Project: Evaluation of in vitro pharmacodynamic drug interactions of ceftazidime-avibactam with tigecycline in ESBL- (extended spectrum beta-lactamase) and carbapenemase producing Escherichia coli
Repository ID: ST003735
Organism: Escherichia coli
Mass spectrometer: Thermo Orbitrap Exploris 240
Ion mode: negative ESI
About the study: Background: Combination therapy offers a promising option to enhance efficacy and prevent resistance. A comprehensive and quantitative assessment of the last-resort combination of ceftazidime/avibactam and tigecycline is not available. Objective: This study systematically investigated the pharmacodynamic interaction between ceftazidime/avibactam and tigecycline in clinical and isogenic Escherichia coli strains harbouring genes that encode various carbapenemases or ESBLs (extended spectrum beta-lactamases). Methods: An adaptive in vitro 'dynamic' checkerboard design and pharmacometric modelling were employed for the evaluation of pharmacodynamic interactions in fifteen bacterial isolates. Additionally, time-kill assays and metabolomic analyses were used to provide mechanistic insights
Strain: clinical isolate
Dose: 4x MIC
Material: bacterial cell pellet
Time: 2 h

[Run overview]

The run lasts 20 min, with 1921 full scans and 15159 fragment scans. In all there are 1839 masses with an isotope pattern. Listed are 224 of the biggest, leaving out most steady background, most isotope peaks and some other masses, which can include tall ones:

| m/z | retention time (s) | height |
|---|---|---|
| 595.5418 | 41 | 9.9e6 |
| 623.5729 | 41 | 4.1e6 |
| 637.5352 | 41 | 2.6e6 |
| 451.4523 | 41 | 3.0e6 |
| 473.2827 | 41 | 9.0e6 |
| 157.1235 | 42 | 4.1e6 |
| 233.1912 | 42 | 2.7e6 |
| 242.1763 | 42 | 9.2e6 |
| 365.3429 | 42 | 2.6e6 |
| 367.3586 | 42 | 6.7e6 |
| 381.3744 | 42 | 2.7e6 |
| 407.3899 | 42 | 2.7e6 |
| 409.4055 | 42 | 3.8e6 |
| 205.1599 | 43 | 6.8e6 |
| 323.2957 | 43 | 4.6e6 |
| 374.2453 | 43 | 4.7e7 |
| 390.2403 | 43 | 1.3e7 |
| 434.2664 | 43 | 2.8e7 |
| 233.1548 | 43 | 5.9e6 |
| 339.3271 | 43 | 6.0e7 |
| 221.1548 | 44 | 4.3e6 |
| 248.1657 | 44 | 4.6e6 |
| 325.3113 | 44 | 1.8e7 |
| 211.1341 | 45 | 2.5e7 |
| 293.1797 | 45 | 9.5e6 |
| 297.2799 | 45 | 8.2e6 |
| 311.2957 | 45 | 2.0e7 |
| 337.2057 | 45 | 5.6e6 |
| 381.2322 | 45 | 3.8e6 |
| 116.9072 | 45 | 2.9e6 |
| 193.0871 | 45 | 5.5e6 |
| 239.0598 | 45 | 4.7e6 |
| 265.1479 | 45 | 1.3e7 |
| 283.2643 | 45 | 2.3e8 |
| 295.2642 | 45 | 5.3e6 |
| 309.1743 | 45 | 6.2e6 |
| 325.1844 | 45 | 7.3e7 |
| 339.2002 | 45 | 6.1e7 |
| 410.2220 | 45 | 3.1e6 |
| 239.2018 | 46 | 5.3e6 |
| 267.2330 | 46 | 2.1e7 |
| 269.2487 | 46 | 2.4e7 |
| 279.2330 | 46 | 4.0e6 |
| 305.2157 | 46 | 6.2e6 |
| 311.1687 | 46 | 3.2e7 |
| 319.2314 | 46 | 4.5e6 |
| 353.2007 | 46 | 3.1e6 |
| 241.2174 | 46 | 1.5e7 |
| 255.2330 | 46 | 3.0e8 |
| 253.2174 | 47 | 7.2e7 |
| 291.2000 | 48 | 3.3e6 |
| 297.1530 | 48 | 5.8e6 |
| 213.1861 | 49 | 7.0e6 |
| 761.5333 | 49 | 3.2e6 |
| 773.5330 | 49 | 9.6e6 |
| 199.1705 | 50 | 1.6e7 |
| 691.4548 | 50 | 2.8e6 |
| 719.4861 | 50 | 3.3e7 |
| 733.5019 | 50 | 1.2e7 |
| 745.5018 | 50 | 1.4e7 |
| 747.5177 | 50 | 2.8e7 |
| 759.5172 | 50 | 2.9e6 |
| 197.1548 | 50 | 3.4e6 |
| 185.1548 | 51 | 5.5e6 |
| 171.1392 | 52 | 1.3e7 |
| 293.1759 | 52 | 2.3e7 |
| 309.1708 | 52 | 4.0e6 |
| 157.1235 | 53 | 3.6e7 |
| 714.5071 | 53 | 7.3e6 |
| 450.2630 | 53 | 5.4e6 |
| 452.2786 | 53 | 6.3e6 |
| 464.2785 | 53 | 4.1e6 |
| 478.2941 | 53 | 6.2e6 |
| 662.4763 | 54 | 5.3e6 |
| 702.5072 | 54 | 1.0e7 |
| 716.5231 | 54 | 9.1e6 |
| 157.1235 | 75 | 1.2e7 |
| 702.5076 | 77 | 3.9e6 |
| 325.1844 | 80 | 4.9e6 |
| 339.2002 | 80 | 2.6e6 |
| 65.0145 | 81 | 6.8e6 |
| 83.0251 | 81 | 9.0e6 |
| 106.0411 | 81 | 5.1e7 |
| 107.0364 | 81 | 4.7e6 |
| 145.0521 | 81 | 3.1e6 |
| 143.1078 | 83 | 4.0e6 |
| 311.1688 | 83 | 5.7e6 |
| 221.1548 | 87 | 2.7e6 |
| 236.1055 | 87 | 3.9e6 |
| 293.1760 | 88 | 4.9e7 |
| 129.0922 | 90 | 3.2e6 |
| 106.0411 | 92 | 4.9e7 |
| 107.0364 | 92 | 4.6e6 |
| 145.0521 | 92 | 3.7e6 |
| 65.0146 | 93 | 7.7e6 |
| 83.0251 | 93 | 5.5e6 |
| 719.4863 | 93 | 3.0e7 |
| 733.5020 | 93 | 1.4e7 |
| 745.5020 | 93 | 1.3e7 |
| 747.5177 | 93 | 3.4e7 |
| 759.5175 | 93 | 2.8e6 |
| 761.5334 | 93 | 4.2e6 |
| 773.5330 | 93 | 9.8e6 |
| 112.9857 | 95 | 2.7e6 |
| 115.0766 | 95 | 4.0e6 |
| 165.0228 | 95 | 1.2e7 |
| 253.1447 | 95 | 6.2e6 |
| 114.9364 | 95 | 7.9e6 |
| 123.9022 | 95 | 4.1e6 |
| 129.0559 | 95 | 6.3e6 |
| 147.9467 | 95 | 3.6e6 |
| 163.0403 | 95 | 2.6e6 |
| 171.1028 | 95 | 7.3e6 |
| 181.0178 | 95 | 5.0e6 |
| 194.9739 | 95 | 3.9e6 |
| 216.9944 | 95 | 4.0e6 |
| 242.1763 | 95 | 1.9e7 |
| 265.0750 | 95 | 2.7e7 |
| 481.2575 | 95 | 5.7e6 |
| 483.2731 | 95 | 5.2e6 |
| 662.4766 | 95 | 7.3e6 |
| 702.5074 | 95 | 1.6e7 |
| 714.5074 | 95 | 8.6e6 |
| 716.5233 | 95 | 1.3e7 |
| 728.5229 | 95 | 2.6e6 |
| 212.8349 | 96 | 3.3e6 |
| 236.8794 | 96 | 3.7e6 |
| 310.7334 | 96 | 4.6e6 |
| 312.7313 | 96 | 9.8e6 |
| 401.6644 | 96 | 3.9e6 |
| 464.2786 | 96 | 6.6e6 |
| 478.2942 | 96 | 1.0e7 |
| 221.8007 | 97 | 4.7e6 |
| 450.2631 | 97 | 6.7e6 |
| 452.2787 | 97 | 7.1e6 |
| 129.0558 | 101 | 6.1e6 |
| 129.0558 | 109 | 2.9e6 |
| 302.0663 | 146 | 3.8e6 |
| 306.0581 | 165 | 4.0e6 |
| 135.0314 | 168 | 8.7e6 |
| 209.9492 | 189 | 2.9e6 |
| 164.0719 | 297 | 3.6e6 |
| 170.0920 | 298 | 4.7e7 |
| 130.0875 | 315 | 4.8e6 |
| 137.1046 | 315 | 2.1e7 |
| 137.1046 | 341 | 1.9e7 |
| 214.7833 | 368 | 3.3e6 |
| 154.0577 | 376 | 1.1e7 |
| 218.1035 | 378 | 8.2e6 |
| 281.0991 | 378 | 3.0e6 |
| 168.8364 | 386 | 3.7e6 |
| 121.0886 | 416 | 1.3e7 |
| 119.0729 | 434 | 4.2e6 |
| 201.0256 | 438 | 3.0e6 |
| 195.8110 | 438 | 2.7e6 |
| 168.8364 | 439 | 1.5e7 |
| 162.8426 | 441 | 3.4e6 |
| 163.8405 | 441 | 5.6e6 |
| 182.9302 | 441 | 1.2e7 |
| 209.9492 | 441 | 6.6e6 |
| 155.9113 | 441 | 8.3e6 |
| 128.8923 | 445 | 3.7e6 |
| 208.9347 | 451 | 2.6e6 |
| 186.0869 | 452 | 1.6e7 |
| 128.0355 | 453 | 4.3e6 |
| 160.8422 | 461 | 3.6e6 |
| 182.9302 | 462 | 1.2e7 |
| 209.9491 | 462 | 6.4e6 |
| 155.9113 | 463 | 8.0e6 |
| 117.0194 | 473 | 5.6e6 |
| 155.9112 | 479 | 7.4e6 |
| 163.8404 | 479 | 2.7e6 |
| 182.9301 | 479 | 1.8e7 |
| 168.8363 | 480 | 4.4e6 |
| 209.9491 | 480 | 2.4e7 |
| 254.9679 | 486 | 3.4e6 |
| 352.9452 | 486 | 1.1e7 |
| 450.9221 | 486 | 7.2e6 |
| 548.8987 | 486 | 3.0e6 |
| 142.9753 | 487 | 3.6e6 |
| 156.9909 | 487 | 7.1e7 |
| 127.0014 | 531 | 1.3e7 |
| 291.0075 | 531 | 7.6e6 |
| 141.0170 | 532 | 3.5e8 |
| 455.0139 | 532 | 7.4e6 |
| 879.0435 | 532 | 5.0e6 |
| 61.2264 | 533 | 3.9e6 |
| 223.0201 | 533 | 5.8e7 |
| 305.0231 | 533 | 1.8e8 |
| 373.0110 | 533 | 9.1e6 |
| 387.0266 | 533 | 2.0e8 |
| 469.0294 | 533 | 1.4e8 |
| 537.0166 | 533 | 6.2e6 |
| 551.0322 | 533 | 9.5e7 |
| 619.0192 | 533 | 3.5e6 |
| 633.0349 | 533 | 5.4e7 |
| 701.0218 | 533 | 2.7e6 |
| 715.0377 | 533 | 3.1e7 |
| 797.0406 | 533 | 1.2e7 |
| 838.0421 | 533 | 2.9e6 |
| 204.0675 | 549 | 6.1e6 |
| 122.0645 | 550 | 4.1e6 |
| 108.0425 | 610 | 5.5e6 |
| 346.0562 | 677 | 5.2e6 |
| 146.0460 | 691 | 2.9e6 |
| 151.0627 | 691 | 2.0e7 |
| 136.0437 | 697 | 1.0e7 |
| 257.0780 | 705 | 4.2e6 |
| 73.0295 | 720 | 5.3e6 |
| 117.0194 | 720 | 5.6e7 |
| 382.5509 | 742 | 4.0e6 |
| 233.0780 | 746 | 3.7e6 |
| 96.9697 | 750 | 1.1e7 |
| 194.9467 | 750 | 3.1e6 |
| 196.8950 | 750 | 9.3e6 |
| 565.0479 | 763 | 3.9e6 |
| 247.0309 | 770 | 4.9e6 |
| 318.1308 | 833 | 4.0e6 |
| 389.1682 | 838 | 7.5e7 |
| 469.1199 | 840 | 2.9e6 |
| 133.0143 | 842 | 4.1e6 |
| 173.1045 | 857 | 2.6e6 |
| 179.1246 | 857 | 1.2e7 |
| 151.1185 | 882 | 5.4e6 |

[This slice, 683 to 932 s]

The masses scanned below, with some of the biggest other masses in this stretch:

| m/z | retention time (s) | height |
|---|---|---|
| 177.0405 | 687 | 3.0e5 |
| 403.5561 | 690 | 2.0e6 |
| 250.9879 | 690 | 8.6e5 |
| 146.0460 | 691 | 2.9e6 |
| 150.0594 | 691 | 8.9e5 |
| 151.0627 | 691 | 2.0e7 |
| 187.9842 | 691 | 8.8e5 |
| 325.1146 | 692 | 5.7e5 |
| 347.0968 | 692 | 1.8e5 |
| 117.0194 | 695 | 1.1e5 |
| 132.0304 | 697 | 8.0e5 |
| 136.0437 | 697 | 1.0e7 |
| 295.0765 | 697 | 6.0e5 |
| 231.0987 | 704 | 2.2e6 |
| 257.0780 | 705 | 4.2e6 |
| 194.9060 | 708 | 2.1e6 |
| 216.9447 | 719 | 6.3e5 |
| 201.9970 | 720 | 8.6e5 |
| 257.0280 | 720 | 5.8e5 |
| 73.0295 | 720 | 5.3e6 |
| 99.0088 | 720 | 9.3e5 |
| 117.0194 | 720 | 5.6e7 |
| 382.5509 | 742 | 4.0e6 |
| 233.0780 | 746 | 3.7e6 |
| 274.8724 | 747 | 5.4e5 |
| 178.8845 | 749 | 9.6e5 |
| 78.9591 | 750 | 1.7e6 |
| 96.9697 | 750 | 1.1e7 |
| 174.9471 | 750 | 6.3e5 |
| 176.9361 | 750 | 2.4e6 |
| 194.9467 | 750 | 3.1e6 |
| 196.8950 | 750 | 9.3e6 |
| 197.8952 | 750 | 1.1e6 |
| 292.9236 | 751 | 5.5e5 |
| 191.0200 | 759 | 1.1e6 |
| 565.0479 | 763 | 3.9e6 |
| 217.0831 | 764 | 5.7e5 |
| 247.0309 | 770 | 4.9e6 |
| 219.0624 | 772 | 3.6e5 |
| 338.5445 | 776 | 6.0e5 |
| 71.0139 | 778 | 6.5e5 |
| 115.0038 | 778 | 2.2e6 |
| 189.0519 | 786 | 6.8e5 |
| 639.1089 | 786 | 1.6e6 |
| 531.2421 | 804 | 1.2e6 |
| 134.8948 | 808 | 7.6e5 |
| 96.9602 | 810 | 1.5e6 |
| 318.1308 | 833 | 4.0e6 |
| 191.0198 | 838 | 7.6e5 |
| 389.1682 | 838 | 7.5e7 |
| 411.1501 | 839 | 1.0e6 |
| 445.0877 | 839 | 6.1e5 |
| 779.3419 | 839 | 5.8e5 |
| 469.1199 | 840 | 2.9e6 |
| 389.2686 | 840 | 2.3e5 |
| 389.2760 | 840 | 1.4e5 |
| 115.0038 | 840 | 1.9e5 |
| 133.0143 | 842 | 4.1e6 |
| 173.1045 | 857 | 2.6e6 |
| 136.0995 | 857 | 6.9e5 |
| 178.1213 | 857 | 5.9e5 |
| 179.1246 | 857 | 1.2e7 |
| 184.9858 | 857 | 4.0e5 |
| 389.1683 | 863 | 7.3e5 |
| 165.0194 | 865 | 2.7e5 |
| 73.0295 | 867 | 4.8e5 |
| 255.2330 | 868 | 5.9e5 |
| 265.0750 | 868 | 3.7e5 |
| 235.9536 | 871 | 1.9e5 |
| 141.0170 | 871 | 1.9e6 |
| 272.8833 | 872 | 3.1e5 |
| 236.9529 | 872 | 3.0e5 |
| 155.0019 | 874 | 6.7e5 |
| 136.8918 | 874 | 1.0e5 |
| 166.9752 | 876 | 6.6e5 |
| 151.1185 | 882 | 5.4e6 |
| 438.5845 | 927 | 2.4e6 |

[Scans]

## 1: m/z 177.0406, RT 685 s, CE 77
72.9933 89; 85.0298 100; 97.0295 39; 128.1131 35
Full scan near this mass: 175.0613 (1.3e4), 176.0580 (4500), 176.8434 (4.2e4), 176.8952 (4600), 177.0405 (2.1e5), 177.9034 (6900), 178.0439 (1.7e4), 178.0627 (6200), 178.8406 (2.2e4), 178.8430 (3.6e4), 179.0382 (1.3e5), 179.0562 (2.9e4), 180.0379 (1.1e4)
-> The ion is C6H9O6-. (p = 1.00).
Assigned peaks: 72.9933 C2HO3- (C4H8O3 lost); 85.0298 C4H5O2- (C2H4O4 lost); 97.0295 C5H5O2- (CH4O4 lost)

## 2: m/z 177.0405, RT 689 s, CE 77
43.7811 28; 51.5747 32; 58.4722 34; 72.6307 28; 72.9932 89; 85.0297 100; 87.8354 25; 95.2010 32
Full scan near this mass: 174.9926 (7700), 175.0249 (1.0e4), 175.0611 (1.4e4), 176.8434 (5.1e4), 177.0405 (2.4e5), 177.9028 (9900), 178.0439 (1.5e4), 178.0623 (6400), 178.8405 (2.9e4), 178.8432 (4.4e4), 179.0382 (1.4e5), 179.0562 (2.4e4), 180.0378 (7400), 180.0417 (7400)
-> The ion is C6H9O6-. A better scan would help confirm this. (p = 0.96).
Assigned peaks: 72.9932 C2HO3- (C4H8O3 lost); 85.0297 C4H5O2- (C2H4O4 lost)

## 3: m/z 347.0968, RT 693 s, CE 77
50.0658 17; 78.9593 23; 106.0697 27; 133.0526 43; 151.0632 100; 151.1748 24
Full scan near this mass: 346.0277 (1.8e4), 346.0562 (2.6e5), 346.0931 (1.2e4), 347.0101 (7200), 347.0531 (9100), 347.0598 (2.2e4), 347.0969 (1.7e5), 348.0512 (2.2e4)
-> Formula candidates: C19H15N4OS- 0.09.

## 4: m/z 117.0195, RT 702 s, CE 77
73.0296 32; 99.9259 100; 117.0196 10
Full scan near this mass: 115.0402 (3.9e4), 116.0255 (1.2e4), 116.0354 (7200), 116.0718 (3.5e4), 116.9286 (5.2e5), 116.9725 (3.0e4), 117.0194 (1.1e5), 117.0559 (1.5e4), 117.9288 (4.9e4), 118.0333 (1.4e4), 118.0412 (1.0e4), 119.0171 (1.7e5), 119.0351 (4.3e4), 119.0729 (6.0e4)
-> The ion is C4H5O4-. The spectrum may be mixed.

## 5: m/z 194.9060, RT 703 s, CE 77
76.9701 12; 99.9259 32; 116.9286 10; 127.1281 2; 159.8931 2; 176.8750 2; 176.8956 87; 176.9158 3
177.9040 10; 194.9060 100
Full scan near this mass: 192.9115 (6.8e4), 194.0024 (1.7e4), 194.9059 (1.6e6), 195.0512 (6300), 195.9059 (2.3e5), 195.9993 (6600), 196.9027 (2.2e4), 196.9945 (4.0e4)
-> Likely inorganic or metal-containing ion. (p = 0.80)

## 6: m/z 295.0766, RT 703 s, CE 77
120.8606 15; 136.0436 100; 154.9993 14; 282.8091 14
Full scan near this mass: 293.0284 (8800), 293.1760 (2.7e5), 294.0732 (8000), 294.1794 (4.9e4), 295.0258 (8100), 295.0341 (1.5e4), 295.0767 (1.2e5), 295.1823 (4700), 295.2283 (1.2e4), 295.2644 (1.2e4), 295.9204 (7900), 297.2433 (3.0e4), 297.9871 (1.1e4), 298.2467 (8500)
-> Ion formula probably C13H15N2O4S-. (p = 0.54).
Assigned peaks: 136.0436 C4H10NO2S- (C9H5NO2 lost)

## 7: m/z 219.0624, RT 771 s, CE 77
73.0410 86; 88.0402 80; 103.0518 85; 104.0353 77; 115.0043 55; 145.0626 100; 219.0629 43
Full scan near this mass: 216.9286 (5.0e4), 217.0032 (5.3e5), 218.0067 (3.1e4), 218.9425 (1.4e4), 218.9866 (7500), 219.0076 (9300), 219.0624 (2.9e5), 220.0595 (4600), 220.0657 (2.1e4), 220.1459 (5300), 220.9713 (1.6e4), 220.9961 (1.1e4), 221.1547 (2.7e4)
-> The ion is C7H11N2O6-. (p = 1.00). Class: Carboxylic acids and derivatives.
Assigned peaks: 73.0410 C2H5N2O- (C5H6O5 lost); 88.0402 C3H6NO2- (C4H5NO4 lost); 103.0518 C3H7N2O2- (C4H4O4 lost); 104.0353 C3H6NO3- (C4H5NO3 lost); 115.0043 C4H3O4- (C3H8N2O2 lost); 145.0626 C5H9N2O3- (C2H2O3 lost); 219.0629 precursor

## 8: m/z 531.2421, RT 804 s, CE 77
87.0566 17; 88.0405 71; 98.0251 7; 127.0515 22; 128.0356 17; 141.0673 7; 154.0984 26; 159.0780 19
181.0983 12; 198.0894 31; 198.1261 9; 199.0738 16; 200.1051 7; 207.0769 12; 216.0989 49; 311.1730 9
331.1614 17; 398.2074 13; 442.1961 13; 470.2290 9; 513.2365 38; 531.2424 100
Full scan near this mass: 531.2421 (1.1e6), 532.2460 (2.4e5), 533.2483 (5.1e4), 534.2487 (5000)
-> The ion is C21H35N6O10-. (p = 0.99). Class: Carboxylic acids and derivatives.
Assigned peaks: 87.0566 C3H7N2O-; 88.0405 C3H6NO2-; 98.0251 C4H4NO2-; 127.0515 C5H7N2O2-; 128.0356 C5H6NO3-; 141.0673 C6H9N2O2-; 154.0984 C7H12N3O-; 159.0780 C6H11N2O3-; 181.0983 C9H13N2O2-; 199.0738 C9H7N6-; 200.1051 C8H14N3O3-; 207.0769 C10H11N2O3-; 216.0989 C8H14N3O4-; 311.1730 C14H23N4O4-; 531.2424 precursor

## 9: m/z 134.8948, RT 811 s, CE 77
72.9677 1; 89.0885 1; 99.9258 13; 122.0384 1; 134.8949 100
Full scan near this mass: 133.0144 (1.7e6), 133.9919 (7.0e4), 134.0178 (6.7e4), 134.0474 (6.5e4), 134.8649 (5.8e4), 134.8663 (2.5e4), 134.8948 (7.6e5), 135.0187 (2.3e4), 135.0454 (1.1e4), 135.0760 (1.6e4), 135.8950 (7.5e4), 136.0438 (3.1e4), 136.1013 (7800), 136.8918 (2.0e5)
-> Likely inorganic or metal-containing ion. (p = 0.65)

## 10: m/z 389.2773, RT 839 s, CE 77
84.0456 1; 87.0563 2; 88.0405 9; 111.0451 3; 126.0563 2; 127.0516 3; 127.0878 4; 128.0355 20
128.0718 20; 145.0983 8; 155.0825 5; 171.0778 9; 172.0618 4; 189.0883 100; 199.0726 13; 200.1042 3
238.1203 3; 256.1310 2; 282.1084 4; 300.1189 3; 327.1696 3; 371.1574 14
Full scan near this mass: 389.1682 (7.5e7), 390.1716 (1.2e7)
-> Formula candidates: C18H37N4O5- 0.56. If right, neutral C18H38N4O5, [M-H]-. Under C18H37N4O5-: fragment formulas: 199.0726 C8H11N2O4-, 189.0883 C7H13N2O4-, 172.0618 C7H10NO4-, 171.0778 C7H11N2O3-, 155.0825 C7H11N2O2-, 145.0983 C6H13N2O2-, 128.0718 C6H10NO2-, 128.0355 C5H6NO3-, 127.0878 C6H11N2O-, 88.0405 C3H6NO2-. The spectrum may be mixed.

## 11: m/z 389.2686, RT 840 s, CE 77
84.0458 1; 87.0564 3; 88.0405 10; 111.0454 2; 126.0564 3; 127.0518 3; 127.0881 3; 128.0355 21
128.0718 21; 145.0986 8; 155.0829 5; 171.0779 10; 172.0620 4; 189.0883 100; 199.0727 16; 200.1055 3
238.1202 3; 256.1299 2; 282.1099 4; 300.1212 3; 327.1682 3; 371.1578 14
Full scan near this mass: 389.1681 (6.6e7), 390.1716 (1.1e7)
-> No annotation. The spectrum may be mixed.

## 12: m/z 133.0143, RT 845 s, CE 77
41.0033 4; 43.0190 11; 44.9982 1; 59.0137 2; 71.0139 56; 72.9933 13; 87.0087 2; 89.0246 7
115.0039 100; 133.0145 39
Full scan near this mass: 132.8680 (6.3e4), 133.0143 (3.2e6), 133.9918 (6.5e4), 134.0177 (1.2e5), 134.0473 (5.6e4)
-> Putatively Malic acid (C4H6O5, [M-H]-): O=C(O)CC(O)C(=O)O.
Assigned peaks: 41.0033 C2HO- (C2H4O4 lost); 43.0190 C2H3O- (C2H2O4 lost); 44.9982 CHO2- (C3H4O3 lost); 59.0137 C2H3O2- acetate or sugar cross-ring ion; 71.0139 C3H3O2- (CH2O3 lost); 72.9933 C2HO3- (C2H4O2 lost); 87.0087 C3H3O3- (CH2O2 lost); 89.0246 C3H5O3- (CO2 lost); 115.0039 C4H3O4- (H2O lost); 133.0145 precursor

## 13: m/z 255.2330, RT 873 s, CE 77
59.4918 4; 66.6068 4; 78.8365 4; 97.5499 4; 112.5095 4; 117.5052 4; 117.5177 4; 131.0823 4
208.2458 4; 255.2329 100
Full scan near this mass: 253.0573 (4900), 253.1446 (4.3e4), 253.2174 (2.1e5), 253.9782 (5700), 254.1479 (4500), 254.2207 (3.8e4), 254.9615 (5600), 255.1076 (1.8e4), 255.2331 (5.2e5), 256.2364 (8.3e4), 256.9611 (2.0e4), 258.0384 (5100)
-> The ion is C16H31O2-. A better scan would help confirm this.

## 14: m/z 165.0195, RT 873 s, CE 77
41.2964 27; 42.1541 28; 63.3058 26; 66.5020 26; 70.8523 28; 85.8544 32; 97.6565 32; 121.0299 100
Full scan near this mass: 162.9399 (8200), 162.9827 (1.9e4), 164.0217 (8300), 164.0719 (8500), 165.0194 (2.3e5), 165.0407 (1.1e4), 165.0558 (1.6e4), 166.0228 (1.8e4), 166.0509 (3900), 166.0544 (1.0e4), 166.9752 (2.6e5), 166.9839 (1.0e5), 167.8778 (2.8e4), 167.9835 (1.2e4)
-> The ion is C8H5O4-. A better scan would help confirm this. Much of the strong signal is not assigned to this ion.

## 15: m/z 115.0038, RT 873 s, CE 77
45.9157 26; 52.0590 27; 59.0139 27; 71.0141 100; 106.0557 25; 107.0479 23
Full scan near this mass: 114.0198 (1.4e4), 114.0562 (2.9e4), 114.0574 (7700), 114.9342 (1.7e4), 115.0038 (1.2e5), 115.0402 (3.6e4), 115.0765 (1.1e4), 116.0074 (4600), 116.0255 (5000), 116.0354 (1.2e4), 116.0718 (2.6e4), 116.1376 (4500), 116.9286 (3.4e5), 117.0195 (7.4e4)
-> This mass peaks at the same time as that of scan 12, and together they fit one molecule, C4H6O5, as [M-H]- there and [M-H-H2O]- here. The ion is then C4H3O4-.
Assigned peaks: 59.0139 C2H3O2- (C2O2 lost); 71.0141 C3H3O2- (CO2 lost)
Possible structures for C4H4O4 [M-H]- (probability): Fumaric acid, O=C(O)C=CC(=O)O: 20%; 2-methyl-3-oxooxirane-2-carboxylic acid, CC1(C(=O)O)OC1=O: 20%; 4-oxooxetane-2-carboxylic acid, O=C1CC(C(=O)O)O1 (in silico): 3%; other: 57%

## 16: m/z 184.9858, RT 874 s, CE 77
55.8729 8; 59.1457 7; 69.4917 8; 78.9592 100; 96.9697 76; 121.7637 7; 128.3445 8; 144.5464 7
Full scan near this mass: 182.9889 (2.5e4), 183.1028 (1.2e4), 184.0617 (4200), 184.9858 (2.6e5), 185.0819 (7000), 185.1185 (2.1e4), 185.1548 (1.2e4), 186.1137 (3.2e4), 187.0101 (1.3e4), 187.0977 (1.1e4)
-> [M-H]- of C3H7O7P; best candidate, uncertain: 3-phosphoglyceric acid, O=C(O)C(O)COP(=O)(O)O. (p = 0.59).
Assigned peaks: 78.9592 O3P- (C3H6O4 lost); 96.9697 H2O4P- (C3H4O3 lost)
Possible structures for C3H7O7P [M-H]- (probability): 3-phosphoglyceric acid, O=C(O)C(O)COP(=O)(O)O: 59%; 2-phosphoglyceric acid, O=C(O)C(CO)OP(=O)(O)O: 22%; phosphono 2,3-dihydroxypropanoate, O=C(OP(=O)(O)O)C(O)CO: 3%; other: 16%

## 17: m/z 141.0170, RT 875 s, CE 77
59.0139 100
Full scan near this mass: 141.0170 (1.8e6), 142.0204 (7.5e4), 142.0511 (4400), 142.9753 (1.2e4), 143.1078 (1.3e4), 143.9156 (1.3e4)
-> Ion formula probably C4H6NaO4-. This ion alone may not settle the call. (p = 0.81).
Assigned peaks: 59.0139 C2H3O2- (C2H3NaO2 lost)

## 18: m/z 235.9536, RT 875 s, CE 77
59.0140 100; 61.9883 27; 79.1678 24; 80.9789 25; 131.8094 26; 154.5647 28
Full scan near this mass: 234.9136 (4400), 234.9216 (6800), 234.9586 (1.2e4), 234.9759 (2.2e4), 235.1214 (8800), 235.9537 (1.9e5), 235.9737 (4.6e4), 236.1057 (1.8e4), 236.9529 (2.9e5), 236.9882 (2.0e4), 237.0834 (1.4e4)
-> Likely inorganic or metal-containing ion. A better scan would help confirm this. (p = 0.78)

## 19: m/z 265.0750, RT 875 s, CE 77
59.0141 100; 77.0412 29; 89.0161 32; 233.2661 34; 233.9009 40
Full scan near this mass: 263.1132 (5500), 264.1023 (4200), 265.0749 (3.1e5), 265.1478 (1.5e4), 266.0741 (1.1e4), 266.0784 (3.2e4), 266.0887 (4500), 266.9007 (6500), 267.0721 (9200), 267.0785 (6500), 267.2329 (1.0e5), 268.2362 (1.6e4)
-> Ion formula probably C10H17O6S-. A better scan would help confirm this.

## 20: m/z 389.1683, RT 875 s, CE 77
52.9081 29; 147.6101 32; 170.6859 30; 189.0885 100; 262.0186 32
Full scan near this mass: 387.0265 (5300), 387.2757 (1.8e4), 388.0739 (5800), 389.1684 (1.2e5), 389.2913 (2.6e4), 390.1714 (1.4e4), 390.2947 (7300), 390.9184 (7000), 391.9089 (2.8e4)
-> Tentatively alanyl-gamma-glutamyl-meso-diaminopimelic acid, CC(N)C(=O)NC(CCC(=O)NC(CCCC(N)C(=O)O)C(=O)O)C(=O)O or a related isomer (C15H26N4O8, [M-H]-). A better scan would help confirm this. (p = 0.50).
Assigned peaks: 189.0885 C7H13N2O4-; 262.0186 C6H6N4O8-•

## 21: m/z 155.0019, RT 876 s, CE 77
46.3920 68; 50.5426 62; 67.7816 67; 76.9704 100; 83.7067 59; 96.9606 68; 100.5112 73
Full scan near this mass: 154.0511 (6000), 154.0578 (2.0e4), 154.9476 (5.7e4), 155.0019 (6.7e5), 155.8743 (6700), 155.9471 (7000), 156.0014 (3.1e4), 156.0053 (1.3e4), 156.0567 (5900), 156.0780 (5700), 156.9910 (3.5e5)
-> Ion formula probably C3H7O5S-.

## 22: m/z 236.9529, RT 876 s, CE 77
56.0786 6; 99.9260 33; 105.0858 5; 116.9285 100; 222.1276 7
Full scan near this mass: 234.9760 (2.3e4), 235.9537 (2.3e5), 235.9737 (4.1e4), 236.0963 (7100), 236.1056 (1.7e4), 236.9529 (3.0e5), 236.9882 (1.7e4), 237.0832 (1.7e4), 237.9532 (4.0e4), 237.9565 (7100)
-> Likely inorganic or metal-containing ion. A better scan would help confirm this. (p = 0.78)

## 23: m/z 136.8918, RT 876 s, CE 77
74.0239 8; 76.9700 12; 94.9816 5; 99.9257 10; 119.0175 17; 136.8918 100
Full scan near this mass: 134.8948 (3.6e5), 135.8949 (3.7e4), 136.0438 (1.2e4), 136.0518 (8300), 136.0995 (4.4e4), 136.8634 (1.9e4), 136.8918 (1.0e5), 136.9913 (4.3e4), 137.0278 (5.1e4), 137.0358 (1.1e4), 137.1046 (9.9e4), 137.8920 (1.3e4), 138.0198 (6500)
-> Likely inorganic or metal-containing ion. A better scan would help confirm this. (p = 0.78) The spectrum may be mixed.

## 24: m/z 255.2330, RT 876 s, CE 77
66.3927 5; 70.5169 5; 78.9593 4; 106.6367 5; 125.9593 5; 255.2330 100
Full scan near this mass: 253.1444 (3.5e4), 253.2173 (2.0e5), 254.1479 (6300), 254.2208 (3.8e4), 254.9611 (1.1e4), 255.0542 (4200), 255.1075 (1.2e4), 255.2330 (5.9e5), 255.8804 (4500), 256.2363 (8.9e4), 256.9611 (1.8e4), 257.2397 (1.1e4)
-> Ion formula probably C16H31O2-. A better scan would help confirm this.

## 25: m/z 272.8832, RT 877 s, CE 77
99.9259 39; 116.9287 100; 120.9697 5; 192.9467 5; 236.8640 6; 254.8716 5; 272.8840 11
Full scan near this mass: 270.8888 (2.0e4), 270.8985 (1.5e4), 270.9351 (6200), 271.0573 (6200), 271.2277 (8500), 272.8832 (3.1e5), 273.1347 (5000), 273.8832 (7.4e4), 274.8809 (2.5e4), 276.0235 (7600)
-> Likely inorganic or metal-containing ion. A better scan would help confirm this. (p = 0.78)

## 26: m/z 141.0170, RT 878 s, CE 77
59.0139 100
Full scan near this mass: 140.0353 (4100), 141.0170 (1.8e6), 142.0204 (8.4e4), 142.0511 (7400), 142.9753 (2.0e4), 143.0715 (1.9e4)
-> Ion formula probably C4H6NaO4-. This ion alone may not settle the call. (p = 0.89).
Assigned peaks: 59.0139 C2H3O2- (C2H3NaO2 lost)

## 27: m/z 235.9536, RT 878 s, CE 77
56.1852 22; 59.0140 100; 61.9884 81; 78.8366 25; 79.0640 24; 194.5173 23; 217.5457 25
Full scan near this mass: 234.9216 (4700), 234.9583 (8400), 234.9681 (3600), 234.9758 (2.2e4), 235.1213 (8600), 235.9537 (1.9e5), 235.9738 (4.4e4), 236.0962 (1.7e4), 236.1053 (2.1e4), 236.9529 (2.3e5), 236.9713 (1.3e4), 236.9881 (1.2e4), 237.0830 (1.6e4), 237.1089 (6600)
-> Likely inorganic or metal-containing ion. A better scan would help confirm this. (p = 0.78)

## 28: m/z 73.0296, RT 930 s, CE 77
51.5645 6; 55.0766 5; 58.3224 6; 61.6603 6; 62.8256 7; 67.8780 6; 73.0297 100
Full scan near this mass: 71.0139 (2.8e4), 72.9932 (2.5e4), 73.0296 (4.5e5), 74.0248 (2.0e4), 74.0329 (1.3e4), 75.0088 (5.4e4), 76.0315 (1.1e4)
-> The ion is C3H5O2-. A better scan would help confirm this.

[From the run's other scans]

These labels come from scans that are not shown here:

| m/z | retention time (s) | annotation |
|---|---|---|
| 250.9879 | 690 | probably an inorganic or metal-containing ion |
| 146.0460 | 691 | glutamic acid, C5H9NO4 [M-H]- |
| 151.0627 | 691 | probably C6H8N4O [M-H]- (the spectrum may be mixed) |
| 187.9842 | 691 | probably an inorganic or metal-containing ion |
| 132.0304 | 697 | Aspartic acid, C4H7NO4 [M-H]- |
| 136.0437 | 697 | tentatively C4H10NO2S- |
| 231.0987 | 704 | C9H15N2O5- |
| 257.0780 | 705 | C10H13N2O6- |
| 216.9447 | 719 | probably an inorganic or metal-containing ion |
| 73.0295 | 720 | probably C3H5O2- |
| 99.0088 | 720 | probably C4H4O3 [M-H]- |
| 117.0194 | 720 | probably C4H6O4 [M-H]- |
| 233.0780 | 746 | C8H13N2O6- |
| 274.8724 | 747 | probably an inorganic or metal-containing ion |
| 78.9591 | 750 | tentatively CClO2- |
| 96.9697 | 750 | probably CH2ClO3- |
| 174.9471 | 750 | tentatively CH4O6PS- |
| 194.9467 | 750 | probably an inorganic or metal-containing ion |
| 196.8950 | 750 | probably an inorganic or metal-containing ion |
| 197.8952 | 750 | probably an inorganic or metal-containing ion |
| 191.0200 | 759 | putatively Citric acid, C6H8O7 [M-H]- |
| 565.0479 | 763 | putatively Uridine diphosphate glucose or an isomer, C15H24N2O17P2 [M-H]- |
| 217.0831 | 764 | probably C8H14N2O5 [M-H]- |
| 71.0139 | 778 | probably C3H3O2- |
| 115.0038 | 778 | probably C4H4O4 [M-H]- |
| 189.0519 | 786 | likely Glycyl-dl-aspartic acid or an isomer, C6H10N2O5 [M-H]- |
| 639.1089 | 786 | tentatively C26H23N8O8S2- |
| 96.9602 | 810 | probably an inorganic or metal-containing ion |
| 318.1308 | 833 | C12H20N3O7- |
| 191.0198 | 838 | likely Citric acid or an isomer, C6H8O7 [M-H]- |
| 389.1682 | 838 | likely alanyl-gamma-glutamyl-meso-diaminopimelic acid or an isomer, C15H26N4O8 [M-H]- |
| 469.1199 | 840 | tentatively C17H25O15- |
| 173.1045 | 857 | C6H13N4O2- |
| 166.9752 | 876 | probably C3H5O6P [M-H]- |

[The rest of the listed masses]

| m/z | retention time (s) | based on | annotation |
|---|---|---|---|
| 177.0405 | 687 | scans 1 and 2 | C6H9O6- |
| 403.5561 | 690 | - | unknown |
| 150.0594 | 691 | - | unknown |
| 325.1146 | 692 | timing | probably [2M+Na-2H]- of the molecule that gives 151.0627 (C6H8N4O) |
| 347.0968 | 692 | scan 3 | unknown |
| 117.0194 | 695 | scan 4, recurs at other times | probably C4H5O4- (the spectrum may be mixed) (perhaps background, or a peak's tail) |
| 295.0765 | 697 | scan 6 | tentatively C13H15N2O4S- |
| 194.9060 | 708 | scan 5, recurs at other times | probably an inorganic or metal-containing ion (perhaps background, or a peak's tail) |
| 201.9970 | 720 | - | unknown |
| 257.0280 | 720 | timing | probably [2M+Na-2H]- of the molecule that gives 117.0194 (C4H6O4) |
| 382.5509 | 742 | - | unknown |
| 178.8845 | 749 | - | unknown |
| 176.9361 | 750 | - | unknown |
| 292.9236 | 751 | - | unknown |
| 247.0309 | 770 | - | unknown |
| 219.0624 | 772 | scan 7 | C7H11N2O6- |
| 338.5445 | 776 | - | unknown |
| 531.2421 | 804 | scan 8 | C21H35N6O10- |
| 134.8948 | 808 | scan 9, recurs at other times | probably an inorganic or metal-containing ion (perhaps background, or a peak's tail) |
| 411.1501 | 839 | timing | probably [M+Na-2H]- of the molecule that gives 389.1682 (C15H26N4O8) |
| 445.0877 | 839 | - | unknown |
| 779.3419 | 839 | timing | probably [2M-H]- of the molecule that gives 389.1682 (C15H26N4O8) |
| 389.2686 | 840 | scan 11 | unknown |
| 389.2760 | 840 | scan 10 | unknown |
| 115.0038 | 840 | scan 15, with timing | probably [M-H-H2O]- of the molecule that gives 133.0143 (putatively Malic acid) |
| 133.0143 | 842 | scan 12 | putatively Malic acid, C4H6O5 [M-H]- |
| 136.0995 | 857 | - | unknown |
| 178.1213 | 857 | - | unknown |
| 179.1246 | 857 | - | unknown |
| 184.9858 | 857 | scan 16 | tentatively 3-phosphoglyceric acid, C3H7O7P [M-H]- |
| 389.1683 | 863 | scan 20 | tentatively alanyl-gamma-glutamyl-meso-diaminopimelic acid or an isomer, C15H26N4O8 [M-H]- |
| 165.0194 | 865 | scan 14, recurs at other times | probably C8H5O4- (the spectrum may be mixed) (perhaps background, or a peak's tail) |
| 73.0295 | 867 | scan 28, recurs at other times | probably C3H5O2- (perhaps background, or a peak's tail) |
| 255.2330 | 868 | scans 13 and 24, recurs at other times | probably C16H31O2- (perhaps background, or a peak's tail) |
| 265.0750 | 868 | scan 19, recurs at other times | tentatively C10H17O6S- (perhaps background, or a peak's tail) |
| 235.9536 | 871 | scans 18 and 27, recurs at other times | probably an inorganic or metal-containing ion (perhaps background, or a peak's tail) |
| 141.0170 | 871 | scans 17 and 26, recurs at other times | tentatively C4H6NaO4- (perhaps background, or a peak's tail) |
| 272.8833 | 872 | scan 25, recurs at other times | probably an inorganic or metal-containing ion (perhaps background, or a peak's tail) |
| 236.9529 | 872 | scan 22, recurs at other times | probably an inorganic or metal-containing ion (perhaps background, or a peak's tail) |
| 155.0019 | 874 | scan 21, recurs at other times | tentatively C3H7O5S- (perhaps background, or a peak's tail) |
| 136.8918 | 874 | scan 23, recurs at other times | probably an inorganic or metal-containing ion (perhaps background, or a peak's tail) |
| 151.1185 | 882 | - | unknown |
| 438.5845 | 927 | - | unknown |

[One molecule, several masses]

- At 691 s, 2 masses probably come from one molecule, C6H8N4O: 151.0627 [M-H]- and 325.1146 [2M+Na-2H]-.
- At 720 s, 2 masses probably come from one molecule, C4H6O4: 117.0194 [M-H]- and 257.0280 [2M+Na-2H]-.
- At 838 s, 3 masses probably come from one molecule, likely alanyl-gamma-glutamyl-meso-diaminopimelic acid or an isomer (C15H26N4O8): 389.1682 [M-H]-, 411.1501 [M+Na-2H]- and 779.3419 [2M-H]-.
- At 842 s, 2 masses probably come from one molecule, putatively Malic acid (C4H6O5): 133.0143 [M-H]- and 115.0038 [M-H-H2O]-.